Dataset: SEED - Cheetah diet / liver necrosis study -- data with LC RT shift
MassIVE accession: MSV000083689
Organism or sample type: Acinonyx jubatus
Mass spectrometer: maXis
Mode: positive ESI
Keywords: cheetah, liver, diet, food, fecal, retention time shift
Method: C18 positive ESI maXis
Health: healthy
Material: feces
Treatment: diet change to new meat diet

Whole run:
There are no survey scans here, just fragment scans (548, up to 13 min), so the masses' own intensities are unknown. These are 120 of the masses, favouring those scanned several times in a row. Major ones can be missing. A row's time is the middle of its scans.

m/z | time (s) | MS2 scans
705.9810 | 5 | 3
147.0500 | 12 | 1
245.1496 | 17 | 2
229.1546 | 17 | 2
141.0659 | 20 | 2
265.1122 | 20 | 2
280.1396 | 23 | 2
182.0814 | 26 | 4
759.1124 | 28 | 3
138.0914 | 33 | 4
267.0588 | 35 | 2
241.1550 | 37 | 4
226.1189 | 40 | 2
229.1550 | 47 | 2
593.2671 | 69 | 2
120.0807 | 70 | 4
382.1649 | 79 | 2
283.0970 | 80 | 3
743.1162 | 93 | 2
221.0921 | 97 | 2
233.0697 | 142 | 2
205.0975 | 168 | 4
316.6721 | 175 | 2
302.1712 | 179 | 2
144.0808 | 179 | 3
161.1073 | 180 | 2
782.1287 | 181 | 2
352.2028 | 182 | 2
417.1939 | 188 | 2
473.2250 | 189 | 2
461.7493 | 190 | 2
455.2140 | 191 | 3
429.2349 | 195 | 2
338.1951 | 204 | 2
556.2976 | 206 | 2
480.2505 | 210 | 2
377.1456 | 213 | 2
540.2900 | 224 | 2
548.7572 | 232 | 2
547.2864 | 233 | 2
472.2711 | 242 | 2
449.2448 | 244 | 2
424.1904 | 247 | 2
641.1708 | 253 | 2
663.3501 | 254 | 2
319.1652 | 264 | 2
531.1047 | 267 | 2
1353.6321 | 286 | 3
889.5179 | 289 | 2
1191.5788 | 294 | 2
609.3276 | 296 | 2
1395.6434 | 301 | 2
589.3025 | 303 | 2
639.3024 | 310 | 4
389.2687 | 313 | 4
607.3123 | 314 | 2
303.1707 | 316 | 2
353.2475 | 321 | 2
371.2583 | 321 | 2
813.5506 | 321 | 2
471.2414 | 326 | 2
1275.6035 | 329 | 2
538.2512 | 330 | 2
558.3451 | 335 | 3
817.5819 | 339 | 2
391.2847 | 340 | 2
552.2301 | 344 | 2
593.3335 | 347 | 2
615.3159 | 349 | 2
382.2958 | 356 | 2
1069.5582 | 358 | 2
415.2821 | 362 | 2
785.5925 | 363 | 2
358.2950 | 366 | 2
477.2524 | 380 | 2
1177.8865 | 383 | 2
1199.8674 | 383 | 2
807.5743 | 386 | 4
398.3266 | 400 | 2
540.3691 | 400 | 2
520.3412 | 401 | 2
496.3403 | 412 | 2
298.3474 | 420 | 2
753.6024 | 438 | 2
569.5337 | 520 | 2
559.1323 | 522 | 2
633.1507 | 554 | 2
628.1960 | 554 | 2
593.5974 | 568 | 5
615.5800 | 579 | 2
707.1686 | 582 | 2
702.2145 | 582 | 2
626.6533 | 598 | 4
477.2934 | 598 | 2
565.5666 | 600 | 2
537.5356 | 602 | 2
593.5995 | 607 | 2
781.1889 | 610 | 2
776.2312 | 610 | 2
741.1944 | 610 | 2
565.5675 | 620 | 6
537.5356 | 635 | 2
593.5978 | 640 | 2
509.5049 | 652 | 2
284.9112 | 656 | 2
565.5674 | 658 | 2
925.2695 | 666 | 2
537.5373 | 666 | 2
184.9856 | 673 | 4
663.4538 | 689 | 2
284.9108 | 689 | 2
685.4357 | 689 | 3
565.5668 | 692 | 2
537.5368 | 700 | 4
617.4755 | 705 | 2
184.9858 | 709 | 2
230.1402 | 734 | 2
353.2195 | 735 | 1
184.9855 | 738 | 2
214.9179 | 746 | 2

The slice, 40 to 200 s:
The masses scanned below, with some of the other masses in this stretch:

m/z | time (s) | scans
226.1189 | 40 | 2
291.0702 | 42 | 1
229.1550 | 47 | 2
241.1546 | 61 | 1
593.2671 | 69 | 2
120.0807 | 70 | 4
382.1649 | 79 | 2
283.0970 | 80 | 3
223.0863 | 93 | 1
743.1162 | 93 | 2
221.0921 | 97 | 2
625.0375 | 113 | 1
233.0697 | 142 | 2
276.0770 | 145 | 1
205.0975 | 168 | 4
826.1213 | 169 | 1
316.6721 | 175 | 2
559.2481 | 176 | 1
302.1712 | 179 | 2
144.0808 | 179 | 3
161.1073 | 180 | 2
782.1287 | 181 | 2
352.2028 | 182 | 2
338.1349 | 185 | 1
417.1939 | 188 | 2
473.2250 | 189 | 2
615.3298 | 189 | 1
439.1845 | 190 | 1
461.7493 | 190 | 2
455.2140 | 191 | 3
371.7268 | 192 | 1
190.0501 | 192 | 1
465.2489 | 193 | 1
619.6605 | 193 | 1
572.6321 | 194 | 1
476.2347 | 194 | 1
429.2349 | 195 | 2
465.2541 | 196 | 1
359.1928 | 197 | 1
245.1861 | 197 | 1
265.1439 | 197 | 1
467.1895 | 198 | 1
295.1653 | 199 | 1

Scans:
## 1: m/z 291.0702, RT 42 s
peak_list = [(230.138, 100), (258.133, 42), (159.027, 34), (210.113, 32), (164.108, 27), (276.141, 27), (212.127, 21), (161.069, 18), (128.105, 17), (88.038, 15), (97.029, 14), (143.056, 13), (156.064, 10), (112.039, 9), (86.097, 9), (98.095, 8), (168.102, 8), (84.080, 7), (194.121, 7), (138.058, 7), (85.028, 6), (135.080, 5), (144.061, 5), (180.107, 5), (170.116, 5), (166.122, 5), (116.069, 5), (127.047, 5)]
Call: The ion is C10H12N4NaO5+. Much of the strong signal is not assigned to this ion.

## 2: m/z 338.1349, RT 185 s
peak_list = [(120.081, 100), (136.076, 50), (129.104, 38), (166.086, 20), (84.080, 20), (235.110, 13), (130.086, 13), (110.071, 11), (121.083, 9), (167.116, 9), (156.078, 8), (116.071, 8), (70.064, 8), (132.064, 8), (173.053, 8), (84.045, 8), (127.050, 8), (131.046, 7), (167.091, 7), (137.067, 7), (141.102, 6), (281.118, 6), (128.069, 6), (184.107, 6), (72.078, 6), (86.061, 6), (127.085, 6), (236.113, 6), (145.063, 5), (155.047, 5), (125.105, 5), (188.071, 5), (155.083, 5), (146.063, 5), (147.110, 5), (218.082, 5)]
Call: Likely formula C15H19N3O6 ([M+H]+, ion C15H20N3O6+). Estimated probability 0.94.
Peak assignments: 218.082 = C12H12NO3+ loss of C3H8N2O3; 188.071 = C11H10NO2+ loss of C4H10N2O4; 166.086 = C9H12NO2+ loss of C6H8N2O4; 141.102 = C7H13N2O+ loss of C8H7NO5; 136.076 = C8H10NO+; 130.086 = C6H12NO2+; 127.050 = C5H7N2O2+; 120.081 = C8H10N+; 116.071 = C5H10NO2+; 110.071 = C5H8N3+; 84.080 = C5H10N+; 84.045 = C4H6NO+; 70.064 = C4H8N+

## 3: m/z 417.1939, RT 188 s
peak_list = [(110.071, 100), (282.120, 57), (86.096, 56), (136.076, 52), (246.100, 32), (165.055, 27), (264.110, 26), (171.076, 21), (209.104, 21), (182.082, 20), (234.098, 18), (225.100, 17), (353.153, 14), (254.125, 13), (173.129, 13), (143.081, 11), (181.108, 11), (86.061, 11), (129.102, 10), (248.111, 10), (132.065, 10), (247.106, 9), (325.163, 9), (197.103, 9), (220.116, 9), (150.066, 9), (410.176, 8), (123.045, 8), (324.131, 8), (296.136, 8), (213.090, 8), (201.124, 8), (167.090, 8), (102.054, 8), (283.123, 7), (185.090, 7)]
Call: Low-mass fragments fit 171.076 C7H11N2O3+, 143.081 C6H11N2O2+, 136.076 C8H10NO+, 132.065 C5H10NO3+, 129.102 C6H13N2O+, 110.071 C5H8N3+, 86.096 C5H12N+. Possible markers: 136.076 (tyrosine immonium), 110.071 (histidine immonium), 86.096 (leucine or isoleucine immonium). No confident formula. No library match.

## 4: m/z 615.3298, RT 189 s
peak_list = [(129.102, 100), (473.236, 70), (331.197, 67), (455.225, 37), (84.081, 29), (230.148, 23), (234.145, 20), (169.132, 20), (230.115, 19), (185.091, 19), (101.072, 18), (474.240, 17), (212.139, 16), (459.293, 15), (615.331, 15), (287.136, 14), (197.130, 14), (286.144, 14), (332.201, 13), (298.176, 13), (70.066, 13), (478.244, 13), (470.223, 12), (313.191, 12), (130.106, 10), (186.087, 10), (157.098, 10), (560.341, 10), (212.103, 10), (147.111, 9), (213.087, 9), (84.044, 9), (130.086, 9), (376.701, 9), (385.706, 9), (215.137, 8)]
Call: Low-mass fragments fit 157.098 C7H13N2O2+, 130.086 C6H12NO2+, 129.102 C6H13N2O+, 101.072 C4H9N2O+, 84.081 C5H10N+, 84.044 C4H6NO+. Possible markers: 84.081 (lysine or pipecolate immonium). No confident formula. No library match.

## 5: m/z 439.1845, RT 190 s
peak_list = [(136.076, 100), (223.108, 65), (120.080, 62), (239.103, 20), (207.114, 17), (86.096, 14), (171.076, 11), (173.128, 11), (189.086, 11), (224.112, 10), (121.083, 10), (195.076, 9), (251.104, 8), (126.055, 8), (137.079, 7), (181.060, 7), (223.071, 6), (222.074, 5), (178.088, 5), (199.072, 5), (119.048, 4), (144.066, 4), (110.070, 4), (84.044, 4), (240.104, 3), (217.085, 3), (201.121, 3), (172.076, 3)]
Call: Tentative composition C19H27N4O8+. Estimated probability 0.69.
Peak assignments: 239.103 = C11H15N2O4+; 223.108 = C11H15N2O3+; 223.071 = C10H11N2O4+; 199.072 = C8H11N2O4+; 195.076 = C9H11N2O3+; 189.086 = C7H13N2O4+; 181.060 = C8H9N2O3+; 173.128 = C8H17N2O2+; 171.076 = C7H11N2O3+; 136.076 = C8H10NO+; 126.055 = C6H8NO2+; 120.080 = C8H10N+; 119.048 = C8H7O+; 86.096 = C5H12N+
Ranked candidates for C19H26N4O8 [M+H]+: NC(CCC(=O)O)C(=O)NC(CO)C(=O)NC(Cc1ccccc1)C(=O)NCC(=O)O (in silico) (17%); not listed (83%)

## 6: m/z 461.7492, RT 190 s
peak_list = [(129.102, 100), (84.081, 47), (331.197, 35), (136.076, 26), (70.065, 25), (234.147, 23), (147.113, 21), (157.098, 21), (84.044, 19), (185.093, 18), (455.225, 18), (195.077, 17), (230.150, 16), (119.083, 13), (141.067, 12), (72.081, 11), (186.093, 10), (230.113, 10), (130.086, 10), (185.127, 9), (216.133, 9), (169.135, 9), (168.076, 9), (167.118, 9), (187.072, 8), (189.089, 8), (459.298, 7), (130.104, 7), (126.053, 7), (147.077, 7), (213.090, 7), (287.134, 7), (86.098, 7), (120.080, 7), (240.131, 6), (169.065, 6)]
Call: Low-mass fragments fit 168.076 C7H10N3O2+, 167.118 C9H15N2O+, 147.113 C6H15N2O2+, 136.076 C8H10NO+, 130.086 C6H12NO2+, 129.102 C6H13N2O+, 120.080 C8H10N+, 84.081 C5H10N+, 84.044 C4H6NO+, 72.081 C4H10N+, 70.065 C4H8N+. Possible markers: 136.076 (tyrosine immonium), 84.081 (lysine or pipecolate immonium), 84.044 (glutamate or glutamine fragment). No confident formula. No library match.

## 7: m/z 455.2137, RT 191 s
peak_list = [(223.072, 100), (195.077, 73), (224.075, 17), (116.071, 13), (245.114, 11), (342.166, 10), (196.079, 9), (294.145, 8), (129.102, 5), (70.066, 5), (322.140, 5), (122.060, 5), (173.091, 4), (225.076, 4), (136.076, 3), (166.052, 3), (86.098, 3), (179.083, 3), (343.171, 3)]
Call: Low-mass fragments fit 129.102 C6H13N2O+, 116.071 C5H10NO2+, 70.066 C4H8N+. No confident formula. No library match.

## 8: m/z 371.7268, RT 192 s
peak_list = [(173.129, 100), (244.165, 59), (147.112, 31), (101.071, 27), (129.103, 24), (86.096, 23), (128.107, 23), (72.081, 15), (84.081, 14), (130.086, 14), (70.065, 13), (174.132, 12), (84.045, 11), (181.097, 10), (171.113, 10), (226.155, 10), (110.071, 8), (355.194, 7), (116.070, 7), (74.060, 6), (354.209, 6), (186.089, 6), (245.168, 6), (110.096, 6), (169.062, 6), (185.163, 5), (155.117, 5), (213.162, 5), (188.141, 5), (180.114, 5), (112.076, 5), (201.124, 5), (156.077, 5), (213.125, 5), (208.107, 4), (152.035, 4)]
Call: Low-mass fragments fit 171.113 C8H15N2O2+, 129.103 C6H13N2O+, 128.107 C7H14NO+, 110.096 C7H12N+, 110.071 C5H8N3+, 101.071 C4H9N2O+, 86.096 C5H12N+, 84.081 C5H10N+, 84.045 C4H6NO+, 74.060 C3H8NO+, 72.081 C4H10N+, 70.065 C4H8N+. Possible markers: 86.096 (leucine or isoleucine immonium). No confident formula. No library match.

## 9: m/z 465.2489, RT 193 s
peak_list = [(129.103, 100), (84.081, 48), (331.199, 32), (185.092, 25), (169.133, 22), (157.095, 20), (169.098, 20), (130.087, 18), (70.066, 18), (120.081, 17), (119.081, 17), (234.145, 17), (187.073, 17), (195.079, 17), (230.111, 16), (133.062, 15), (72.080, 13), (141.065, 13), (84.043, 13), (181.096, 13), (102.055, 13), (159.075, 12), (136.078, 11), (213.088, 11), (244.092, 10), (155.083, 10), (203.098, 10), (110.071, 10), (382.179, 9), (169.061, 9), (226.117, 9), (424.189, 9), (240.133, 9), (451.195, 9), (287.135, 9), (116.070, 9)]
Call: Low-mass fragments fit 169.061 C7H9N2O3+, 141.065 C6H9N2O2+, 130.087 C6H12NO2+, 120.081 C8H10N+, 119.081 C4H11N2O2+, 102.055 C4H8NO2+, 84.081 C5H10N+, 70.066 C4H8N+. Possible markers: 120.081 (phenylalanine immonium), 84.081 (lysine or pipecolate immonium), 70.066 (proline immonium). No confident formula. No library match.

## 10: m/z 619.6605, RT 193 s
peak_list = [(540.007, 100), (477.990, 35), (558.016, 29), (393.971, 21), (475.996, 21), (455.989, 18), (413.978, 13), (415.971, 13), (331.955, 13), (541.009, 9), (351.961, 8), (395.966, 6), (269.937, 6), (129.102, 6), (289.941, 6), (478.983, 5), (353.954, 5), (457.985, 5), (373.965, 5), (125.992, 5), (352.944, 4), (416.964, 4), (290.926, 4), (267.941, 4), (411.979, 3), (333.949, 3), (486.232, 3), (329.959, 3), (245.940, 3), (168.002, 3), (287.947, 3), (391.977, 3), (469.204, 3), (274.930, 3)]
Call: Reads as inorganic or metal-containing ion. Estimated probability 0.80.

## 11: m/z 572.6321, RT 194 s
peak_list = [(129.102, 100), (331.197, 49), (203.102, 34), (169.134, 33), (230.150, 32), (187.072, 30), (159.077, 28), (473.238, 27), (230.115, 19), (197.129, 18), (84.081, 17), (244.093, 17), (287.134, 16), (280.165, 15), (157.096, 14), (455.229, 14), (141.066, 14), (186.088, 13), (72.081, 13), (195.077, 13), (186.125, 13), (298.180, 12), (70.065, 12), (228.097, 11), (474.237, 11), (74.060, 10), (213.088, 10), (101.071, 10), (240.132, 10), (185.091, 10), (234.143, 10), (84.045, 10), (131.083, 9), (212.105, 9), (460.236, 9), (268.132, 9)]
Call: Low-mass fragments fit 169.134 C9H17N2O+, 159.077 C6H11N2O3+, 141.066 C6H9N2O2+, 129.102 C6H13N2O+, 101.071 C4H9N2O+, 84.081 C5H10N+, 84.045 C4H6NO+, 74.060 C3H8NO+, 72.081 C4H10N+, 70.065 C4H8N+. Possible markers: 84.081 (lysine or pipecolate immonium). No confident formula. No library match.

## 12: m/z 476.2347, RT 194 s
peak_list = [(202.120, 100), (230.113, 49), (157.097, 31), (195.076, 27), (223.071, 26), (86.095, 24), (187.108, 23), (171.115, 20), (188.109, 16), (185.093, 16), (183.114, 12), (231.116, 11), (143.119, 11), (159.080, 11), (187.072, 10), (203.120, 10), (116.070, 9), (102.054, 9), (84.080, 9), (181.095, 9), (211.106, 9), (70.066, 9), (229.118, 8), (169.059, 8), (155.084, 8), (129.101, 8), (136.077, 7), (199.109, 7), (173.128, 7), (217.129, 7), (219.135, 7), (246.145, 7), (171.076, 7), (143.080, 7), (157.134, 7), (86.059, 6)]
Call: Likely formula C19H33N5O9 ([M+H]+, ion C19H34N5O9+). A better scan would help confirm this. Estimated probability 0.91.
Peak assignments: 246.145 = C10H20N3O4+; 230.113 = C9H16N3O4+; 229.118 = C10H17N2O4+; 223.071 = C10H11N2O4+; 217.129 = C8H17N4O3+; 195.076 = C9H11N2O3+; 187.108 = C8H15N2O3+; 187.072 = C7H11N2O4+; 185.093 = C8H13N2O3+; 173.128 = C8H17N2O2+; 171.076 = C7H11N2O3+; 159.080 = C11H11O+; 157.134 = C8H17N2O+; 157.097 = C7H13N2O2+; 143.119 = C7H15N2O+; 136.077 = C8H10NO+; 116.070 = C5H10NO2+; 102.054 = C4H8NO2+; 86.095 = C5H12N+; 84.080 = C5H10N+; 70.066 = C4H8N+

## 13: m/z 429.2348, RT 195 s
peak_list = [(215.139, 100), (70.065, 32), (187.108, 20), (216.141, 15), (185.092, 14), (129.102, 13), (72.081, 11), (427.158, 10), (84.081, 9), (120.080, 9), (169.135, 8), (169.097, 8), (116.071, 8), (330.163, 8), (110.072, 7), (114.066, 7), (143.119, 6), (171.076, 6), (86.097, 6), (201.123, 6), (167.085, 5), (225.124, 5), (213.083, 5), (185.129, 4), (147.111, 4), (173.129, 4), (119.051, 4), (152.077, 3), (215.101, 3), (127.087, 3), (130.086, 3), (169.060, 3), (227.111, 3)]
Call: Likely formula C19H32N4O7 ([M+H]+, ion C19H33N4O7+). Estimated probability 0.96.
Peak assignments: 225.124 = C11H17N2O3+; 215.139 = C10H19N2O3+; 213.083 = C4H13N4O6+; 201.123 = C9H17N2O3+; 187.108 = C8H15N2O3+; 185.129 = C9H17N2O2+; 185.092 = C8H13N2O3+; 171.076 = C7H11N2O3+; 169.097 = C8H13N2O2+; 167.085 = C13H11+; 129.102 = C6H13N2O+; 120.080 = C8H10N+; 116.071 = C5H10NO2+; 114.066 = C4H8N3O+; 110.072 = C5H8N3+; 86.097 = C5H12N+; 84.081 = C5H10N+; 72.081 = C4H10N+; 70.065 = C4H8N+
Ranked candidates for C19H32N4O7 [M+H]+: CC(C)C(N)C(=O)NC(CC(=O)O)C(=O)N1CCCC1C(=O)NC(C(=O)O)C(C)C (in silico) (17%); CC(C)C(NC(=O)C1CCCN1C(=O)C(NC(=O)C(N)CC(=O)O)C(C)C)C(=O)O (in silico) (3%); not listed (80%)

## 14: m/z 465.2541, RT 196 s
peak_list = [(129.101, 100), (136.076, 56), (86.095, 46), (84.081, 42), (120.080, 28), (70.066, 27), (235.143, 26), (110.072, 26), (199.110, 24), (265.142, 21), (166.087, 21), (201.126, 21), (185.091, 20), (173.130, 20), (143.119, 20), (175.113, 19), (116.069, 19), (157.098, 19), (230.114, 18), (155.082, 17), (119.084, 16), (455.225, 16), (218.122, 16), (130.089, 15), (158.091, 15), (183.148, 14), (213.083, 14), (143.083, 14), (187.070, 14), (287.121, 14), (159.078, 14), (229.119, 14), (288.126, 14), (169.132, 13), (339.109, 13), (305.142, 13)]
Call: Low-mass fragments fit 155.082 C7H11N2O2+, 136.076 C8H10NO+, 84.081 C5H10N+, 70.066 C4H8N+. Possible markers: 136.076 (tyrosine immonium), 84.081 (lysine or pipecolate immonium), 70.066 (proline immonium). No confident formula. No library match.

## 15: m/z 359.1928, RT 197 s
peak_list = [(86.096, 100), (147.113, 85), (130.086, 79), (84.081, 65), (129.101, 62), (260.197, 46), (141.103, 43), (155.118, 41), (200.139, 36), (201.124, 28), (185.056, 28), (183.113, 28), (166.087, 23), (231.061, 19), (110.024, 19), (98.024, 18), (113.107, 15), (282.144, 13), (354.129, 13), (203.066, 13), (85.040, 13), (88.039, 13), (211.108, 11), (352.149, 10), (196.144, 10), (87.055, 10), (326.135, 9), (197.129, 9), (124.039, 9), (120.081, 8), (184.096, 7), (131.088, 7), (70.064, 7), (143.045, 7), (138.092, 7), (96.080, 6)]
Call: Likely formula C15H26N4O6 ([M+H]+, ion C15H27N4O6+). A better scan would help confirm this. Estimated probability 0.87.
Peak assignments: 282.144 = C13H20N3O4+ loss of C2H7NO2; 260.197 = C12H26N3O3+ loss of C3HNO3; 231.061 = C8H11N2O6+ loss of C7H16N2; 211.108 = C10H15N2O3+ loss of C5H12N2O3; 203.066 = C7H11N2O5+ loss of C8H16N2O; 201.124 = C9H17N2O3+ loss of C6H10N2O3; 200.139 = C9H18N3O2+ loss of C6H9NO4; 197.129 = C10H17N2O2+ loss of C5H10N2O4; 196.144 = C10H18N3O+ loss of C5H9NO5; 185.056 = C7H9N2O4+ loss of C8H18N2O2; 184.096 = C9H14NO3+ loss of C6H13N3O3; 183.113 = C9H15N2O2+ loss of C6H12N2O4; 166.087 = C9H12NO2+ loss of C6H15N3O4; 155.118 = C8H15N2O+; 147.113 = C6H15N2O2+; 143.045 = C5H7N2O3+; 141.103 = C7H13N2O+; 138.092 = C8H12NO+; 130.086 = C6H12NO2+; 129.101 = C6H13N2O+; 124.039 = C6H6NO2+; 120.081 = C8H10N+; 113.107 = C6H13N2+; 110.024 = C5H4NO2+; 98.024 = C4H4NO2+; 96.080 = C6H10N+; 88.039 = C3H6NO2+; 87.055 = C3H7N2O+; 86.096 = C5H12N+; 85.040 = C3H5N2O+; 84.081 = C5H10N+

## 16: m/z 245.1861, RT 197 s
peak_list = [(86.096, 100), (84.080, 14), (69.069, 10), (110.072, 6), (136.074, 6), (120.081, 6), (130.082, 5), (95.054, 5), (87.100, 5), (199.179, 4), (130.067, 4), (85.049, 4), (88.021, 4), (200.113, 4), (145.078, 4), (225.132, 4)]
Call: Likely formula C12H24N2O3 ([M+H]+, ion C12H25N2O3+). Estimated probability 0.92. Likely class: Carboxylic acids and derivatives. A better scan would help confirm this.
Peak assignments: 120.081 = C8H10N+; 86.096 = C5H12N+ loss of C7H13NO3; 84.080 = C5H10N+ loss of C7H15NO3; 69.069 = C5H9+ loss of C7H16N2O3

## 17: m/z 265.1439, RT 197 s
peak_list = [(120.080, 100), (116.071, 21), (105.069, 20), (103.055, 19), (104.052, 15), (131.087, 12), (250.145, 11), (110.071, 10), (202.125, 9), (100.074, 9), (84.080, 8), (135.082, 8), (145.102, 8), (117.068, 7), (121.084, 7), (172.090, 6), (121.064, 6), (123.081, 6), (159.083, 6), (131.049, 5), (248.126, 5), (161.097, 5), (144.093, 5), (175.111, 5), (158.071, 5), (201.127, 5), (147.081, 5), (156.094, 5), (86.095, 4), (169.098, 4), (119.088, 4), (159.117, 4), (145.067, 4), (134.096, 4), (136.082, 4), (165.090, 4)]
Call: Low-mass fragments fit 116.071 C5H10NO2+, 110.071 C5H8N3+, 103.055 C8H7+, 84.080 C5H10N+. No confident formula. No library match.

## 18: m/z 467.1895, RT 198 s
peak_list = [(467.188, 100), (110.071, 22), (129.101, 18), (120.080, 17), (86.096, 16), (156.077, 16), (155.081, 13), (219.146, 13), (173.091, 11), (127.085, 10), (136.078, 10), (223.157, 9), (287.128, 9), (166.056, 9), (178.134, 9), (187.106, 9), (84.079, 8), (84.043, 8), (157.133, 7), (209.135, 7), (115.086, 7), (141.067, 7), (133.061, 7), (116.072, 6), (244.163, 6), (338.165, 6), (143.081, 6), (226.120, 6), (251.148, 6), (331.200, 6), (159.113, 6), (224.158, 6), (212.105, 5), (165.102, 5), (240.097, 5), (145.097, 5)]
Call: Elutes with scan 13, and the two masses fit one molecule, C19H32N4O7, as [M+H]+ there and [M+K]+ here. Without that clue: Low-mass fragments fit 165.102 C9H13N2O+, 159.113 C7H15N2O2+, 157.133 C8H17N2O+, 156.077 C6H10N3O2+, 145.097 C6H13N2O2+, 143.081 C6H11N2O2+, 120.080 C8H10N+, 115.086 C5H11N2O+, 110.071 C5H8N3+, 86.096 C5H12N+. Possible markers: 120.080 (phenylalanine immonium), 110.071 (histidine immonium), 86.096 (leucine or isoleucine immonium). No confident formula. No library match.

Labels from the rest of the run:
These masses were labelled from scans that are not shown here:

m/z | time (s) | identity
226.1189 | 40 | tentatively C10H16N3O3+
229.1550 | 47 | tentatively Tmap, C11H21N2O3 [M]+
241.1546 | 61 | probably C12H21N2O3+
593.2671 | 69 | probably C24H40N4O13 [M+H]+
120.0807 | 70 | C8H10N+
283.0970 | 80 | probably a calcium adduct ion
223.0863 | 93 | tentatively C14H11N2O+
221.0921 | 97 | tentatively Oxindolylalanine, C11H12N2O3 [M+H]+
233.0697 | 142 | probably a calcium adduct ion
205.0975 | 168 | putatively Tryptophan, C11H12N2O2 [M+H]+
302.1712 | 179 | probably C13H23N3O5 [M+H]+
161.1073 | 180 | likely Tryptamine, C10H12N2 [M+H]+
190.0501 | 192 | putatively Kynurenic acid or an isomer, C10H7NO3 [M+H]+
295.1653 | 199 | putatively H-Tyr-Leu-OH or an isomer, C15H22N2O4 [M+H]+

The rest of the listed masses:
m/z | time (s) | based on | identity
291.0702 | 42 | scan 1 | probably C10H12N4NaO5+ (the spectrum may be mixed)
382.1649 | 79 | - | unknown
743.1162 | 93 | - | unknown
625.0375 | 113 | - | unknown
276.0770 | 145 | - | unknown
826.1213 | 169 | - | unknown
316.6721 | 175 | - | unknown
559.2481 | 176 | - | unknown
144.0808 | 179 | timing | probably [M+H-NH3]+ of the molecule that gives 161.1073 (likely Tryptamine)
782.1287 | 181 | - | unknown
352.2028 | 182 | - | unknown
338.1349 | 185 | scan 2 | probably C15H19N3O6 [M+H]+
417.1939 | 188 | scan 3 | unknown
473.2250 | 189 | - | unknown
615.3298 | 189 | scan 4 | unknown
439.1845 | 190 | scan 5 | tentatively C19H27N4O8+
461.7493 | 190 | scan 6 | unknown
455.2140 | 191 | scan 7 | unknown
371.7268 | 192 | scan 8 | unknown
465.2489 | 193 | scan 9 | unknown
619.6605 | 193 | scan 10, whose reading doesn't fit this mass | unknown
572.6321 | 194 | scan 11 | unknown
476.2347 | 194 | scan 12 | probably C19H33N5O9 [M+H]+
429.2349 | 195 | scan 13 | probably C19H32N4O7 [M+H]+
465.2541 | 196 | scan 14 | unknown
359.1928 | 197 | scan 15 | probably C15H26N4O6 [M+H]+
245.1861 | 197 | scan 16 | probably C12H24N2O3 [M+H]+
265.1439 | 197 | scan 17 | unknown
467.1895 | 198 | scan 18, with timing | probably [M+K]+ of the molecule that gives 429.2349 (C19H32N4O7)

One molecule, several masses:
- At 180 s, 2 masses probably come from one molecule, likely Tryptamine (C10H12N2): 161.1073 [M+H]+ and 144.0808 [M+H-NH3]+.
- At 195 s, 2 masses probably come from one molecule, C19H32N4O7: 429.2349 [M+H]+ and 467.1895 [M+K]+.